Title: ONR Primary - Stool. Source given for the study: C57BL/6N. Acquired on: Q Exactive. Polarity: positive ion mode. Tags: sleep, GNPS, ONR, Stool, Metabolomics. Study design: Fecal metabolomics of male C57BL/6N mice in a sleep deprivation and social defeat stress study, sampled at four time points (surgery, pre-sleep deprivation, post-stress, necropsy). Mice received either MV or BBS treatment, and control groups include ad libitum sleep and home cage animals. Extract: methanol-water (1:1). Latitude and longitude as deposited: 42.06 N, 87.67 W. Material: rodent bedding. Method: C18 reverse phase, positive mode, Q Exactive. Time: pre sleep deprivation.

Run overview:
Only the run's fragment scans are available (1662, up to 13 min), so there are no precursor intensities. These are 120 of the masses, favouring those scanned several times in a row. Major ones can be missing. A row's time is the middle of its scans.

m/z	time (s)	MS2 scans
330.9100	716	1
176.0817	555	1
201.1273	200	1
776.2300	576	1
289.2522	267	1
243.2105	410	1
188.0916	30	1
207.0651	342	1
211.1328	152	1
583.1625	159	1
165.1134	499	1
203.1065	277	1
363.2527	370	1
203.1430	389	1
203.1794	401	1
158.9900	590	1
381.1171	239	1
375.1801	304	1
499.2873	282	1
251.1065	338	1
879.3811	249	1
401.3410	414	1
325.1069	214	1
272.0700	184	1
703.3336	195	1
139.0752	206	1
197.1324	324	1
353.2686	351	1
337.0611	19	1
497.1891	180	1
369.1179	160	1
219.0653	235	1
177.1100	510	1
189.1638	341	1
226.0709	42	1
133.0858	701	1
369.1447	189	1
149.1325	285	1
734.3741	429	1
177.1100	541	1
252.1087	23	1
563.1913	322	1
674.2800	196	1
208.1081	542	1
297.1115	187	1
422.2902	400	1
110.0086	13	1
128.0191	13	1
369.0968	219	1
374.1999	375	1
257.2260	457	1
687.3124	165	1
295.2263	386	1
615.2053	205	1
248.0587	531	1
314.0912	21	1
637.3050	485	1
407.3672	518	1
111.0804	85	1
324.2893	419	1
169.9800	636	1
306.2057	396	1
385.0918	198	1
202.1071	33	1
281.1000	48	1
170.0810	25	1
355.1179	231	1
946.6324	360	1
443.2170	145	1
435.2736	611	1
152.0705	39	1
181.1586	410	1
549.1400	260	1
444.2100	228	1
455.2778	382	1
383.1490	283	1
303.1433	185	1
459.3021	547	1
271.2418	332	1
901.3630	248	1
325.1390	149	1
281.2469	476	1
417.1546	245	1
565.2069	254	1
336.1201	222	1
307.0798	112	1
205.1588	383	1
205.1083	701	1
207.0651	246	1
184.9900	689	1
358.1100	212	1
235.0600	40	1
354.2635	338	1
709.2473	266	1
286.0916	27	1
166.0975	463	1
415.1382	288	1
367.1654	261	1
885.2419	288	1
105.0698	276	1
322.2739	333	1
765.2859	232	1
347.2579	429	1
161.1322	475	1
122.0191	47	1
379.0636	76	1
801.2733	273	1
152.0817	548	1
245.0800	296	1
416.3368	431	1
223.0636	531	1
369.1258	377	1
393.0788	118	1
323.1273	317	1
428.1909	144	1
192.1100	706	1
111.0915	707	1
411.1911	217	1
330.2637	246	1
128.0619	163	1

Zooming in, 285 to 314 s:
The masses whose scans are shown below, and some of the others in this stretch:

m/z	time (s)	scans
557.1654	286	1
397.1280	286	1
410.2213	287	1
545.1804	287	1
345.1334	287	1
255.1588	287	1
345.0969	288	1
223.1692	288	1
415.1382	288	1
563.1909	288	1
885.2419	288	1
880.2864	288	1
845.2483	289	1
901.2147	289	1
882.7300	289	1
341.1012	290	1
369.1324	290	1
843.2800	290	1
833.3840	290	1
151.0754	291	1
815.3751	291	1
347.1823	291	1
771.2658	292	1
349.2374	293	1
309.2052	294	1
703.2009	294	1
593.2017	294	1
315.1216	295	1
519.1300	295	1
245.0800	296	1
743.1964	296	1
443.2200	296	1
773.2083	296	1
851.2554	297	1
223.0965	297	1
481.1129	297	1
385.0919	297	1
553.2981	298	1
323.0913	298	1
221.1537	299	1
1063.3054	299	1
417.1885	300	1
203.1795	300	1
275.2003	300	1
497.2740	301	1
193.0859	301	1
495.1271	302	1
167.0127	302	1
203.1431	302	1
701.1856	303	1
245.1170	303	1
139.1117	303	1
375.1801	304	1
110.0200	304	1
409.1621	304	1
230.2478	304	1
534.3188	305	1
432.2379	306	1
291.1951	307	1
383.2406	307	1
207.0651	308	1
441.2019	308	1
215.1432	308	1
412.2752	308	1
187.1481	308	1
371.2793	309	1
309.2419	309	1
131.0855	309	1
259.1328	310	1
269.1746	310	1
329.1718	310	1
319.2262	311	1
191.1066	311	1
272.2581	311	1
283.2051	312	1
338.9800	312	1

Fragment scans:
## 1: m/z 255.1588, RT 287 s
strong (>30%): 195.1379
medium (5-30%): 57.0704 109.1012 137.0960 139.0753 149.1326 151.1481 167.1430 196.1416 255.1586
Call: Ion C14H23O4+, likely [M+H]+ of C14H22O4; structure open. Confidence 0.91.
Fragment ions:
57.0704 C4H9+
109.1012 C8H13+
137.0960 C9H13O+
139.0753 C8H11O2+
149.1326 C11H17+
151.1481 C11H19+
167.1430 C11H19O+ loss of C3H4O3
195.1379 C12H19O2+ loss of C2H4O2
255.1586 precursor

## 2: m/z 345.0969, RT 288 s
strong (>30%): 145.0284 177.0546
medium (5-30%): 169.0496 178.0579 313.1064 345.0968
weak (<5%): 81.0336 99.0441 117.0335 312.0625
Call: Best ion formula, uncertain: C18H17O7+. Confidence 0.57.
Possible structures for C18H16O7 [M+H]+ (probability):
24% COc1cc(C=CC(=O)Oc2ccc(C(=O)O)cc2OC)ccc1O
12% COC(=O)c1ccc(OC(=O)C=Cc2ccc(O)c(OC)c2)c(O)c1
64% other
Fragment ions:
99.0441 C5H7O2+
117.0335 C8H5O+
145.0284 C9H5O2+
169.0496 C8H9O4+
177.0546 C10H9O3+
345.0968 precursor

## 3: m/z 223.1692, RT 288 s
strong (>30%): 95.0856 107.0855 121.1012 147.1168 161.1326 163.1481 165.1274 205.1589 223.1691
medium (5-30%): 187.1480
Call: Ion formula C14H23O2+; adduct and structure open. Confidence 1.00.
Fragment ions:
95.0856 C7H11+
107.0855 C8H11+
121.1012 C9H13+
147.1168 C11H15+ loss of C3H8O2
161.1326 C12H17+ loss of C2H6O2
163.1481 C12H19+ loss of C2H4O2
165.1274 C11H17O+ loss of C3H6O
187.1480 C14H19+ loss of 2 H2O
205.1589 C14H21O+ loss of H2O
223.1691 precursor

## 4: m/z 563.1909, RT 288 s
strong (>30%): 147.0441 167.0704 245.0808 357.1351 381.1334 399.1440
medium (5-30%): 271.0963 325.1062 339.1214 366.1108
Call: Ion formula C31H31O10+; adduct and structure open. Confidence 0.95.
Possible structures for C31H30O10 [M+H]+ (probability):
8% COC(=O)C=Cc1cc(OC)c2c(c1)C(COC(=O)C=Cc1ccc(O)cc1)C(c1cc(OC)c(O)c(OC)c1)O2 (in silico)
6% COc1cc(C=C(C=O)C(=Cc2cc(OC)c(O)c(OC)c2)COC(=O)C=Cc2ccc(O)cc2)cc(OC)c1O (in silico)
86% other
Fragment ions:
147.0441 C9H7O2+
167.0704 C9H11O3+
245.0808 C14H13O4+
271.0963 C16H15O4+
325.1062 C19H17O5+
339.1214 C20H19O5+
366.1108 C21H18O6+•
381.1334 C22H21O6+
399.1440 C22H23O7+

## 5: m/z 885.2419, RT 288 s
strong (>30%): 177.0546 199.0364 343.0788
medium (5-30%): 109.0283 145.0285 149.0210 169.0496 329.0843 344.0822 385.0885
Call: Tentatively COc1cc(C=CC(=O)OCC2OC(COC(C)=O)(OC3OC(COC(C)=O)C(O)C(OC(C)=O)C3OC(C)=O)C(OC(=O)C=Cc3ccc(O)c(OC)c3)C2O)ccc1O or a related isomer (C40H46O21, [M+Na]+). Confidence 0.53. Likely class: Carboxylic acids and derivatives.
Fragment ions:
109.0283 C6H5O2+
145.0285 C9H5O2+
149.0210 C6H6NaO3+
169.0496 C8H9O4+
177.0546 C10H9O3+
199.0364 C10H8NaO3+
329.0843 C12H18NaO9+
343.0788 C16H16NaO7+
385.0885 C18H18NaO8+

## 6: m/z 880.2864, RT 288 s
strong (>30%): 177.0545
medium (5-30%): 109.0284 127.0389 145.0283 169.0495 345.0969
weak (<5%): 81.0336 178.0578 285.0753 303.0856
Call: Appears at about the same time as scan 5, and together they fit one molecule, C40H46O21, as [M+Na]+ there and [M+NH4]+ here. Tentatively COc1cc(C=CC(=O)OCC2OC(COC(C)=O)(OC3OC(COC(C)=O)C(O)C(OC(C)=O)C3OC(C)=O)C(OC(=O)C=Cc3ccc(O)c(OC)c3)C2O)ccc1O or a related isomer (C40H46O21, [M+NH4]+). Confidence 0.53.
Fragment ions:
109.0284 C6H5O2+
127.0389 C6H7O3+
145.0283 C9H5O2+
169.0495 C8H9O4+
177.0545 C10H9O3+
303.0856 C16H15O6+
345.0969 C18H17O7+

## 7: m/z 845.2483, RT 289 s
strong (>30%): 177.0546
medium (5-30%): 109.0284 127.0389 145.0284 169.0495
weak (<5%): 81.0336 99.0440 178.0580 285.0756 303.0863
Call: Comes out with scan 5, and together they fit one molecule, C40H46O21, as [M+Na]+ there and [M+H-H2O]+ here. So this ion is probably C40H45O20+.
Fragment ions:
109.0284 C6H5O2+
127.0389 C6H7O3+
145.0284 C9H5O2+
169.0495 C8H9O4+
177.0546 C10H9O3+

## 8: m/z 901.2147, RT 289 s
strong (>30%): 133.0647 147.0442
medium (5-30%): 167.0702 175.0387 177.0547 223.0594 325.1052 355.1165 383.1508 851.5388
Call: Appears at about the same time as scan 5, and together they fit one molecule, C40H46O21, as [M+Na]+ there and [M+K]+ here. Tentatively COc1cc(C=CC(=O)OCC2OC(COC(C)=O)(OC3OC(COC(C)=O)C(O)C(OC(C)=O)C3OC(C)=O)C(OC(=O)C=Cc3ccc(O)c(OC)c3)C2O)ccc1O or a related isomer (C40H46O21, [M+K]+). Confidence 0.52. Likely class: Carboxylic acids and derivatives. This ion alone may not settle the call.
Fragment ions:
133.0647 C9H9O+
147.0442 C9H7O2+
167.0702 C9H11O3+
175.0387 C10H7O3+
177.0547 C10H9O3+
223.0594 C11H11O5+
325.1052 C14H22KO6+

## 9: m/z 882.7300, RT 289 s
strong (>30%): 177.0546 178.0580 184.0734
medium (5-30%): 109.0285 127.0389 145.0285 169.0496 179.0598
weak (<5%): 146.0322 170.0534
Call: A weak lead: PC O-44:3, C52H100NO7P, [M+H]+. Confidence 0.57.
Fragment ions:
109.0285 C6H5O2+
127.0389 C6H7O3+
145.0285 C9H5O2+
169.0496 C8H9O4+
177.0546 C10H9O3+
184.0734 C5H15NO4P+

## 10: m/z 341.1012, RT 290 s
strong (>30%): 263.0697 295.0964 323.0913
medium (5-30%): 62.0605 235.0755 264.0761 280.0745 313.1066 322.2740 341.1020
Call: Ion C19H17O6+, likely [M+H]+ of C19H16O6; structure open. Confidence 0.85.
Possible structures for C19H16O6 [M+H]+ (probability):
7% COc1cc(-c2c(O)c(C=O)cc3ccc(O)c(OC)c23)ccc1O
5% COc1cc(-c2cc3cc(C=CC(=O)O)cc(OC)c3o2)ccc1O
3% COc1ccc(-c2cc3cc(C=CC(=O)O)cc(OC)c3o2)cc1O
85% other
Fragment ions:
235.0755 C16H11O2+
263.0697 C17H11O3+ loss of C2H6O3
295.0964 C18H15O4+ loss of CH2O2
313.1066 C18H17O5+ loss of CO
323.0913 C19H15O5+ loss of H2O
341.1020 precursor

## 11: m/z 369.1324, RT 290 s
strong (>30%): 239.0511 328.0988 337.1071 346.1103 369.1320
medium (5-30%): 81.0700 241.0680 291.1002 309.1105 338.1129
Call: Best ion formula, uncertain: C21H21O6+. This scan alone may not settle the call.

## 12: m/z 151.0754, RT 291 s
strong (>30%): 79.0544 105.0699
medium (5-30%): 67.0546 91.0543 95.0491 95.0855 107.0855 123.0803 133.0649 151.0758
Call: Ion formula C9H11O2+; adduct and structure open. Confidence 1.00.
Fragment ions:
67.0546 C5H7+ loss of C4H4O2
79.0544 C6H7+ loss of C3H4O2
91.0543 C7H7+ loss of C2H4O2
95.0491 C6H7O+ loss of C3H4O
95.0855 C7H11+ loss of C2O2
105.0699 C8H9+ loss of CH2O2
107.0855 C8H11+ loss of CO2
123.0803 C8H11O+ loss of CO
133.0649 C9H9O+ loss of H2O
151.0758 precursor

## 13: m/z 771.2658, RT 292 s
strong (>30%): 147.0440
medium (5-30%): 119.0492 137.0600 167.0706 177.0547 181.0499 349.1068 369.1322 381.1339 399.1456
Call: Small ions: 167.0706 C9H11O3+, 137.0600 C8H9O2+.

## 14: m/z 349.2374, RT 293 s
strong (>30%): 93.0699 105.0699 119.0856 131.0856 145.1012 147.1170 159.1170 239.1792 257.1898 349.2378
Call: A weak lead: MG 18:4;O, C21H34O5, [M+H-H2O]+. Confidence 0.55.
Fragment ions:
93.0699 C7H9+
105.0699 C8H9+
119.0856 C9H11+
131.0856 C10H11+
145.1012 C11H13+
147.1170 C11H15+
159.1170 C12H15+
239.1792 C18H23+
257.1898 C18H25O+ loss of C3H8O3
349.2378 precursor

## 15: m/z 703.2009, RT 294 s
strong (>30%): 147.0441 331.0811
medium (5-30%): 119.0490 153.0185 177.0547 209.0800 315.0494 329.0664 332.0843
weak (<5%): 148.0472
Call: Best ion formula, uncertain: C37H35O14+. Confidence 0.51.
Fragment ions:
119.0490 C8H7O+
147.0441 C9H7O2+
153.0185 C7H5O4+
177.0547 C10H9O3+
209.0800 C11H13O4+
315.0494 C16H11O7+
329.0664 C17H13O7+
331.0811 C17H15O7+

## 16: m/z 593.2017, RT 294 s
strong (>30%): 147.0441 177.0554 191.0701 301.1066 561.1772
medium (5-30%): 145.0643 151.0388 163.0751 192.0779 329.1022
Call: Ranked ion formulas (unconfirmed): C32H33O11+, score 0.83. If right, neutral C32H32O11, [M+H]+. If C32H33O11+: peaks explained: 561.1772 C31H29O10+, 329.1022 C18H17O6+, 301.1066 C17H17O5+, 191.0701 C11H11O3+, 177.0554 C10H9O3+, 163.0751 C10H11O2+, 151.0388 C8H7O3+, 147.0441 C9H7O2+, 145.0643 C10H9O+. Neutral losses: CH4O to 561.1772.

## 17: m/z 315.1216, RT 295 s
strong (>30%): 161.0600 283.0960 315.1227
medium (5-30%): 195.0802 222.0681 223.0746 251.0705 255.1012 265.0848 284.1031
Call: Ranked ion formulas (unconfirmed): C18H19O5+, score 0.57. If right, neutral C18H18O5, [M+H]+. If C18H19O5+: fragment formulas: 283.0960 C17H15O4+, 255.1012 C16H15O3+, 251.0705 C16H11O3+, 223.0746 C15H11O2+, 195.0802 C14H11O+, 161.0600 C10H9O2+. Neutral losses: CH4O to 283.0960, C2H4O2 to 255.1012.

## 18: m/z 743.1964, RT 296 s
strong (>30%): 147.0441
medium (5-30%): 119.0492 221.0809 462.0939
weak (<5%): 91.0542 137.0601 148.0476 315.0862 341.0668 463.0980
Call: Best ion formula, uncertain: C39H35O15+. Confidence 0.58.
Fragment ions:
119.0492 C8H7O+
147.0441 C9H7O2+
221.0809 C12H13O4+
462.0939 C25H18O9+•

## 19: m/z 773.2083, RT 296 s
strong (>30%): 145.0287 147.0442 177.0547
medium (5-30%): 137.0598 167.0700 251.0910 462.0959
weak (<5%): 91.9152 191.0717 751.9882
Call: Best ion formula, uncertain: C40H37O16+. Confidence 0.52.
Fragment ions:
137.0598 C8H9O2+
145.0287 C9H5O2+
147.0442 C9H7O2+
167.0700 C9H11O3+
177.0547 C10H9O3+
251.0910 C13H15O5+

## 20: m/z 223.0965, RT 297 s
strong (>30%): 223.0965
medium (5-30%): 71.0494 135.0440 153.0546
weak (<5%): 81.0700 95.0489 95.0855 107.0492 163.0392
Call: Ion formula C12H15O4+; adduct and structure open. Confidence 1.00.
Fragment ions:
71.0494 C4H7O+
81.0700 C6H9+
95.0855 C7H11+
107.0492 C7H7O+
135.0440 C8H7O2+ loss of C4H8O2
153.0546 C8H9O3+ loss of C4H6O
223.0965 precursor

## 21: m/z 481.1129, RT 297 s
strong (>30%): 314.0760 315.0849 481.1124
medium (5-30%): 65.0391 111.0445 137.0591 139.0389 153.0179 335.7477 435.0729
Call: Small ions: 139.0389 C7H7O3+, 111.0445 C6H7O2+, 65.0391 C5H5+.

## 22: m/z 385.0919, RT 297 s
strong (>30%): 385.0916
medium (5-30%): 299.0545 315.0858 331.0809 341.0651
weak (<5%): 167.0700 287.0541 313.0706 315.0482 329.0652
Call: Best ion formula, uncertain: C20H17O8+. Confidence 0.77.
Possible structures for C20H16O8 [M+H]+ (probability):
11% COc1cc(O)c2c(=O)c3c(OC)cc4c(c3oc2c1OC)C1C=COC1O4
89% other
Fragment ions:
167.0700 C9H11O3+
287.0541 C15H11O6+ loss of C5H6O2
299.0545 C16H11O6+ loss of C4H6O2
313.0706 C17H13O6+ loss of C3H4O2
315.0858 C17H15O6+ loss of C3H2O2
329.0652 C17H13O7+ loss of C3H4O
331.0809 C17H15O7+ loss of C3H2O
341.0651 C18H13O7+ loss of C2H4O
385.0916 precursor

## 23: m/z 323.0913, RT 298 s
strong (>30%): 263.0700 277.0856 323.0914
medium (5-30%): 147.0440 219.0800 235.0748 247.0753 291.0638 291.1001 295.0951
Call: Ion C19H15O5+, likely [M+H]+ of C19H14O5; structure open. Confidence 0.73.
Fragment ions:
147.0440 C9H7O2+
219.0800 C16H11O+
235.0748 C16H11O2+ loss of C3H4O3
247.0753 C17H11O2+ loss of C2H4O3
263.0700 C17H11O3+ loss of C2H4O2
277.0856 C18H13O3+ loss of CH2O2
323.0914 precursor

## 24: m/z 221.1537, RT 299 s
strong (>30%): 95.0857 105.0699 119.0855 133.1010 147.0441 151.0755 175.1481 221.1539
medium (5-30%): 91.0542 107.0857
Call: Ion formula C14H21O2+; adduct and structure open. Confidence 1.00.
Fragment ions:
91.0542 C7H7+
95.0857 C7H11+
105.0699 C8H9+
107.0857 C8H11+
119.0855 C9H11+
133.1010 C10H13+ loss of C4H8O2
151.0755 C9H11O2+ loss of C5H10
175.1481 C13H19+ loss of CH2O2
221.1539 precursor

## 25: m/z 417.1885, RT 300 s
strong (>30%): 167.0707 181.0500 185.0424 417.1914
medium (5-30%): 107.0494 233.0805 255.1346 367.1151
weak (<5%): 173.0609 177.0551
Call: Ranked ion formulas (unconfirmed): C21H30NaO7+, score 0.14. Small ions: 167.0707 C9H11O3+, 107.0494 C7H7O+.

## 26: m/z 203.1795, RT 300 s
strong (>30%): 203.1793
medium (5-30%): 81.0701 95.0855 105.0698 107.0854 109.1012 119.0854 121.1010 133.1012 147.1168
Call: Ion formula C15H23+; adduct and structure open. Confidence 1.00.
Fragment ions:
81.0701 C6H9+
95.0855 C7H11+
105.0698 C8H9+ loss of C7H14
107.0854 C8H11+ loss of C7H12
109.1012 C8H13+ loss of C7H10
119.0854 C9H11+ loss of C6H12
121.1010 C9H13+ loss of C6H10
133.1012 C10H13+ loss of C5H10
147.1168 C11H15+ loss of C4H8
203.1793 precursor

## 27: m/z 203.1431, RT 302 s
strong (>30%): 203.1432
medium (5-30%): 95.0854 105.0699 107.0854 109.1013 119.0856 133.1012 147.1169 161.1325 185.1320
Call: Ion formula C14H19O+; adduct and structure open. Confidence 1.00.
Fragment ions:
95.0854 C7H11+
105.0699 C8H9+ loss of C6H10O
107.0854 C8H11+ loss of C6H8O
109.1013 C8H13+ loss of C6H6O
119.0856 C9H11+ loss of C5H8O
133.1012 C10H13+ loss of C4H6O
147.1169 C11H15+ loss of C3H4O
161.1325 C12H17+ loss of C2H2O
185.1320 C14H17+ loss of H2O
203.1432 precursor

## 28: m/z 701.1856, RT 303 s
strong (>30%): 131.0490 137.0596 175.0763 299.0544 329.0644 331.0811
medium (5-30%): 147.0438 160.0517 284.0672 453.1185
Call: Ion C37H33O14+, likely [M+H]+ of C37H32O14; structure open. This scan alone may not settle the call. Confidence 0.72.
Fragment ions:
131.0490 C9H7O+
137.0596 C8H9O2+
147.0438 C9H7O2+
160.0517 C10H8O2+•
175.0763 C11H11O2+
284.0672 C16H12O5+•
299.0544 C16H11O6+
329.0644 C17H13O7+
331.0811 C17H15O7+
453.1185 C24H21O9+

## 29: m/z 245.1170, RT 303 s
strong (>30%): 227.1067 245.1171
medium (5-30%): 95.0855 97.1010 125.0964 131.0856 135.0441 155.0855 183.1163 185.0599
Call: Ion formula C15H17O3+; adduct and structure open. Confidence 1.00.
Fragment ions:
95.0855 C7H11+
97.1010 C7H13+
125.0964 C8H13O+
131.0856 C10H11+
135.0441 C8H7O2+
155.0855 C12H11+ loss of C3H6O3
183.1163 C14H15+ loss of CH2O3
185.0599 C12H9O2+ loss of C3H8O
227.1067 C15H15O2+ loss of H2O
245.1171 precursor

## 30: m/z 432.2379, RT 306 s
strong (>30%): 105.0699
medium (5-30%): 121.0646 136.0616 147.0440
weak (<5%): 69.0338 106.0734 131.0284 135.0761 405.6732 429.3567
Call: Ion C24H34NO6+, likely [M+NH4]+ of C24H30O6; structure open. Confidence 0.95.
Fragment ions:
105.0699 C8H9+
121.0646 C8H9O+
147.0440 C9H7O2+

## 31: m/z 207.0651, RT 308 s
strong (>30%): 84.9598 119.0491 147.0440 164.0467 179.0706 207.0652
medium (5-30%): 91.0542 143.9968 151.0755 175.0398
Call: Best ion formula, uncertain: C11H11O4+. Confidence 0.81.
Fragment ions:
91.0542 C7H7+
119.0491 C8H7O+ loss of C3H4O3
147.0440 C9H7O2+ loss of C2H4O2
151.0755 C9H11O2+ loss of C2O2
164.0467 C9H8O3+•
175.0398 C10H7O3+ loss of CH4O
179.0706 C10H11O3+ loss of CO
207.0652 precursor

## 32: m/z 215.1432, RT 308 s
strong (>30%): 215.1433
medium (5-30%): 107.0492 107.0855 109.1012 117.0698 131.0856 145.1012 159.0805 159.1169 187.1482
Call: Ion formula C15H19O+; adduct and structure open. Confidence 1.00.
Fragment ions:
107.0492 C7H7O+
107.0855 C8H11+
109.1012 C8H13+
117.0698 C9H9+ loss of C6H10O
131.0856 C10H11+ loss of C5H8O
145.1012 C11H13+ loss of C4H6O
159.0805 C11H11O+ loss of C4H8
159.1169 C12H15+ loss of C3H4O
187.1482 C14H19+ loss of CO
215.1433 precursor

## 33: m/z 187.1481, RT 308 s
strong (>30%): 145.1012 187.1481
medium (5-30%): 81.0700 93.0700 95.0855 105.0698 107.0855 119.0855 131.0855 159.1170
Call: Ion formula C14H19+; adduct and structure open. Confidence 1.00.
Fragment ions:
81.0700 C6H9+
93.0700 C7H9+ loss of C7H10
95.0855 C7H11+ loss of C7H8
105.0698 C8H9+ loss of C6H10
107.0855 C8H11+ loss of C6H8
119.0855 C9H11+ loss of C5H8
131.0855 C10H11+ loss of C4H8
145.1012 C11H13+ loss of C3H6
159.1170 C12H15+ loss of C2H4
187.1481 precursor

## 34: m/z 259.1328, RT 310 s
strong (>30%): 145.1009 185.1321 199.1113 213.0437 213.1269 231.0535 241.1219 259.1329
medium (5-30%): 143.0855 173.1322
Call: Ion formula C16H19O3+; adduct and structure open. Confidence 0.98.
Fragment ions:
143.0855 C11H11+
145.1009 C11H13+
173.1322 C13H17+ loss of C3H2O3
185.1321 C14H17+ loss of C2H2O3
199.1113 C14H15O+ loss of C2H4O2
213.1269 C15H17O+ loss of CH2O2
241.1219 C16H17O2+ loss of H2O
259.1329 precursor

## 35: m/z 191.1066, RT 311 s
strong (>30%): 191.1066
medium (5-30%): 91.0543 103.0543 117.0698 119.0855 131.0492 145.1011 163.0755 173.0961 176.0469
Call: Ion formula C12H15O2+; adduct and structure open. Confidence 1.00.
Fragment ions:
91.0543 C7H7+
103.0543 C8H7+ loss of C4H8O2
117.0698 C9H9+ loss of C3H6O2
119.0855 C9H11+ loss of C3H4O2
131.0492 C9H7O+ loss of C3H8O
145.1011 C11H13+ loss of CH2O2
163.0755 C10H11O2+ loss of C2H4
173.0961 C12H13O+ loss of H2O
191.1066 precursor

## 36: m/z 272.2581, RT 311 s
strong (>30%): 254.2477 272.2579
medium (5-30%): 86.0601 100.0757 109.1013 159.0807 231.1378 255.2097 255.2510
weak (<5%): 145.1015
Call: Ion C16H34NO2+, likely [M+H]+ of C16H33NO2; structure open. Confidence 0.77.
Possible structures for C16H33NO2 [M+H]+ (probability):
11% CCCCCCCCCCCCN1CCOC(O)C1 (in silico)
89% other
Fragment ions:
86.0601 C4H8NO+
100.0757 C5H10NO+
109.1013 C8H13+
254.2477 C16H32NO+ loss of H2O
272.2579 precursor

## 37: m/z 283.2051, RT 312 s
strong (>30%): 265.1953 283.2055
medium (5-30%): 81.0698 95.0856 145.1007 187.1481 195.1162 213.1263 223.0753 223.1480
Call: Ion formula C20H27O+; adduct and structure open. Confidence 1.00.
Fragment ions:
81.0698 C6H9+
95.0856 C7H11+
145.1007 C11H13+
187.1481 C14H19+ loss of C6H8O
195.1162 C15H15+ loss of C5H12O
223.1480 C17H19+ loss of C3H8O
265.1953 C20H25+ loss of H2O
283.2055 precursor

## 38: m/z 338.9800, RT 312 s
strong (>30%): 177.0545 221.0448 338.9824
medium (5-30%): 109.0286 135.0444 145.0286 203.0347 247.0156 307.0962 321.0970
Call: Small ions: 109.0286 C6H5O2+.

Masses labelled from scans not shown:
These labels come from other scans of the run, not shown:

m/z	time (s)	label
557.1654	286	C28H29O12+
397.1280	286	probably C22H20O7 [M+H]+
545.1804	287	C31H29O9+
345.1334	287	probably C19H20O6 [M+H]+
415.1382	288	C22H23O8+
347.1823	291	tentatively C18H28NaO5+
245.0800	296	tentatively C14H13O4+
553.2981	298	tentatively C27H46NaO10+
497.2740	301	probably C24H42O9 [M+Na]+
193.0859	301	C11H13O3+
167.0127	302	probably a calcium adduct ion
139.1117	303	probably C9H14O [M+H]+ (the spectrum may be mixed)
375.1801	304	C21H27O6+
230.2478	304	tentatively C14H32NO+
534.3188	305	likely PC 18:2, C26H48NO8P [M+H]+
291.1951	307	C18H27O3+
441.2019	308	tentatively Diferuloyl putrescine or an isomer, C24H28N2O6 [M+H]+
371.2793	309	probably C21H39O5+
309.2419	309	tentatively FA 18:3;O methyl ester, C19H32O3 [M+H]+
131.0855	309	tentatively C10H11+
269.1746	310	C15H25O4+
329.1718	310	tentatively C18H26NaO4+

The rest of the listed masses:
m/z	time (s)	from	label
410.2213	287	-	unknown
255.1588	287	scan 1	probably C14H22O4 [M+H]+
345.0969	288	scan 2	tentatively C18H17O7+
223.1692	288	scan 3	C14H23O2+
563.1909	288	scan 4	C31H31O10+
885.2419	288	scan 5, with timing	probably [M+Na]+ of the molecule that gives 880.2864 (C40H46O21)
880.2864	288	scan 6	tentatively COc1cc(C=CC(=O)OCC2OC(COC(C)=O)(OC3OC(COC(C)=O)C(O)C(OC(C)=O)C3OC(C)=O)C(OC(=O)C=Cc3ccc(O)c(OC)c3)C2O)ccc1O or an isomer, C40H46O21 [M+NH4]+
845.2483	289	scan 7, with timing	probably [M+H-H2O]+ of the molecule that gives 880.2864 (C40H46O21)
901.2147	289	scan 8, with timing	probably [M+K]+ of the molecule that gives 880.2864 (C40H46O21)
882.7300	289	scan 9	tentatively PC O-44:3, C52H100NO7P [M+H]+
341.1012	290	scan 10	probably C19H16O6 [M+H]+
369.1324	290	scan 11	tentatively C21H21O6+
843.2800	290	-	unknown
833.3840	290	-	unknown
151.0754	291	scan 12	C9H11O2+
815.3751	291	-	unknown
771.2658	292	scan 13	unknown
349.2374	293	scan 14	tentatively MG 18:4;O, C21H34O5 [M+H-H2O]+
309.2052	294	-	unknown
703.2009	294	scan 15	tentatively C37H35O14+
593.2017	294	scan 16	unknown
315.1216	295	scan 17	unknown
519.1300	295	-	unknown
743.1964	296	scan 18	tentatively C39H35O15+
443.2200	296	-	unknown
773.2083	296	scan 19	tentatively C40H37O16+
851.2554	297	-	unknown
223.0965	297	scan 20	C12H15O4+
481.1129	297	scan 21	unknown
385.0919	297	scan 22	tentatively C20H17O8+
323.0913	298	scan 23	probably C19H14O5 [M+H]+
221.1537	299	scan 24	C14H21O2+
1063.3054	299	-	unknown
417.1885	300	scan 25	unknown
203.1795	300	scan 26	C15H23+
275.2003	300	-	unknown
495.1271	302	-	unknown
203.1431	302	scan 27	C14H19O+
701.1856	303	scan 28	probably C37H32O14 [M+H]+
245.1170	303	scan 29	C15H17O3+
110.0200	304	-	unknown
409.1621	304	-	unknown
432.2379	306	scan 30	probably C24H30O6 [M+NH4]+
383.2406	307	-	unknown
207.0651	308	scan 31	tentatively C11H11O4+
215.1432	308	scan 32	C15H19O+
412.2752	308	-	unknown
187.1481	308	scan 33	C14H19+
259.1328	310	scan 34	C16H19O3+
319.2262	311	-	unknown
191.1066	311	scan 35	C12H15O2+
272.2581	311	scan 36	probably C16H33NO2 [M+H]+
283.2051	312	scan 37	C20H27O+
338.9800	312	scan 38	unknown

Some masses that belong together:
- At 288 s, 4 masses probably come from one molecule, tentatively COc1cc(C=CC(=O)OCC2OC(COC(C)=O)(OC3OC(COC(C)=O)C(O)C(OC(C)=O)C3OC(C)=O)C(OC(=O)C=Cc3ccc(O)c(OC)c3)C2O)ccc1O or an isomer (C40H46O21): 880.2864 [M+NH4]+, 885.2419 [M+Na]+, 901.2147 [M+K]+ and 845.2483 [M+H-H2O]+.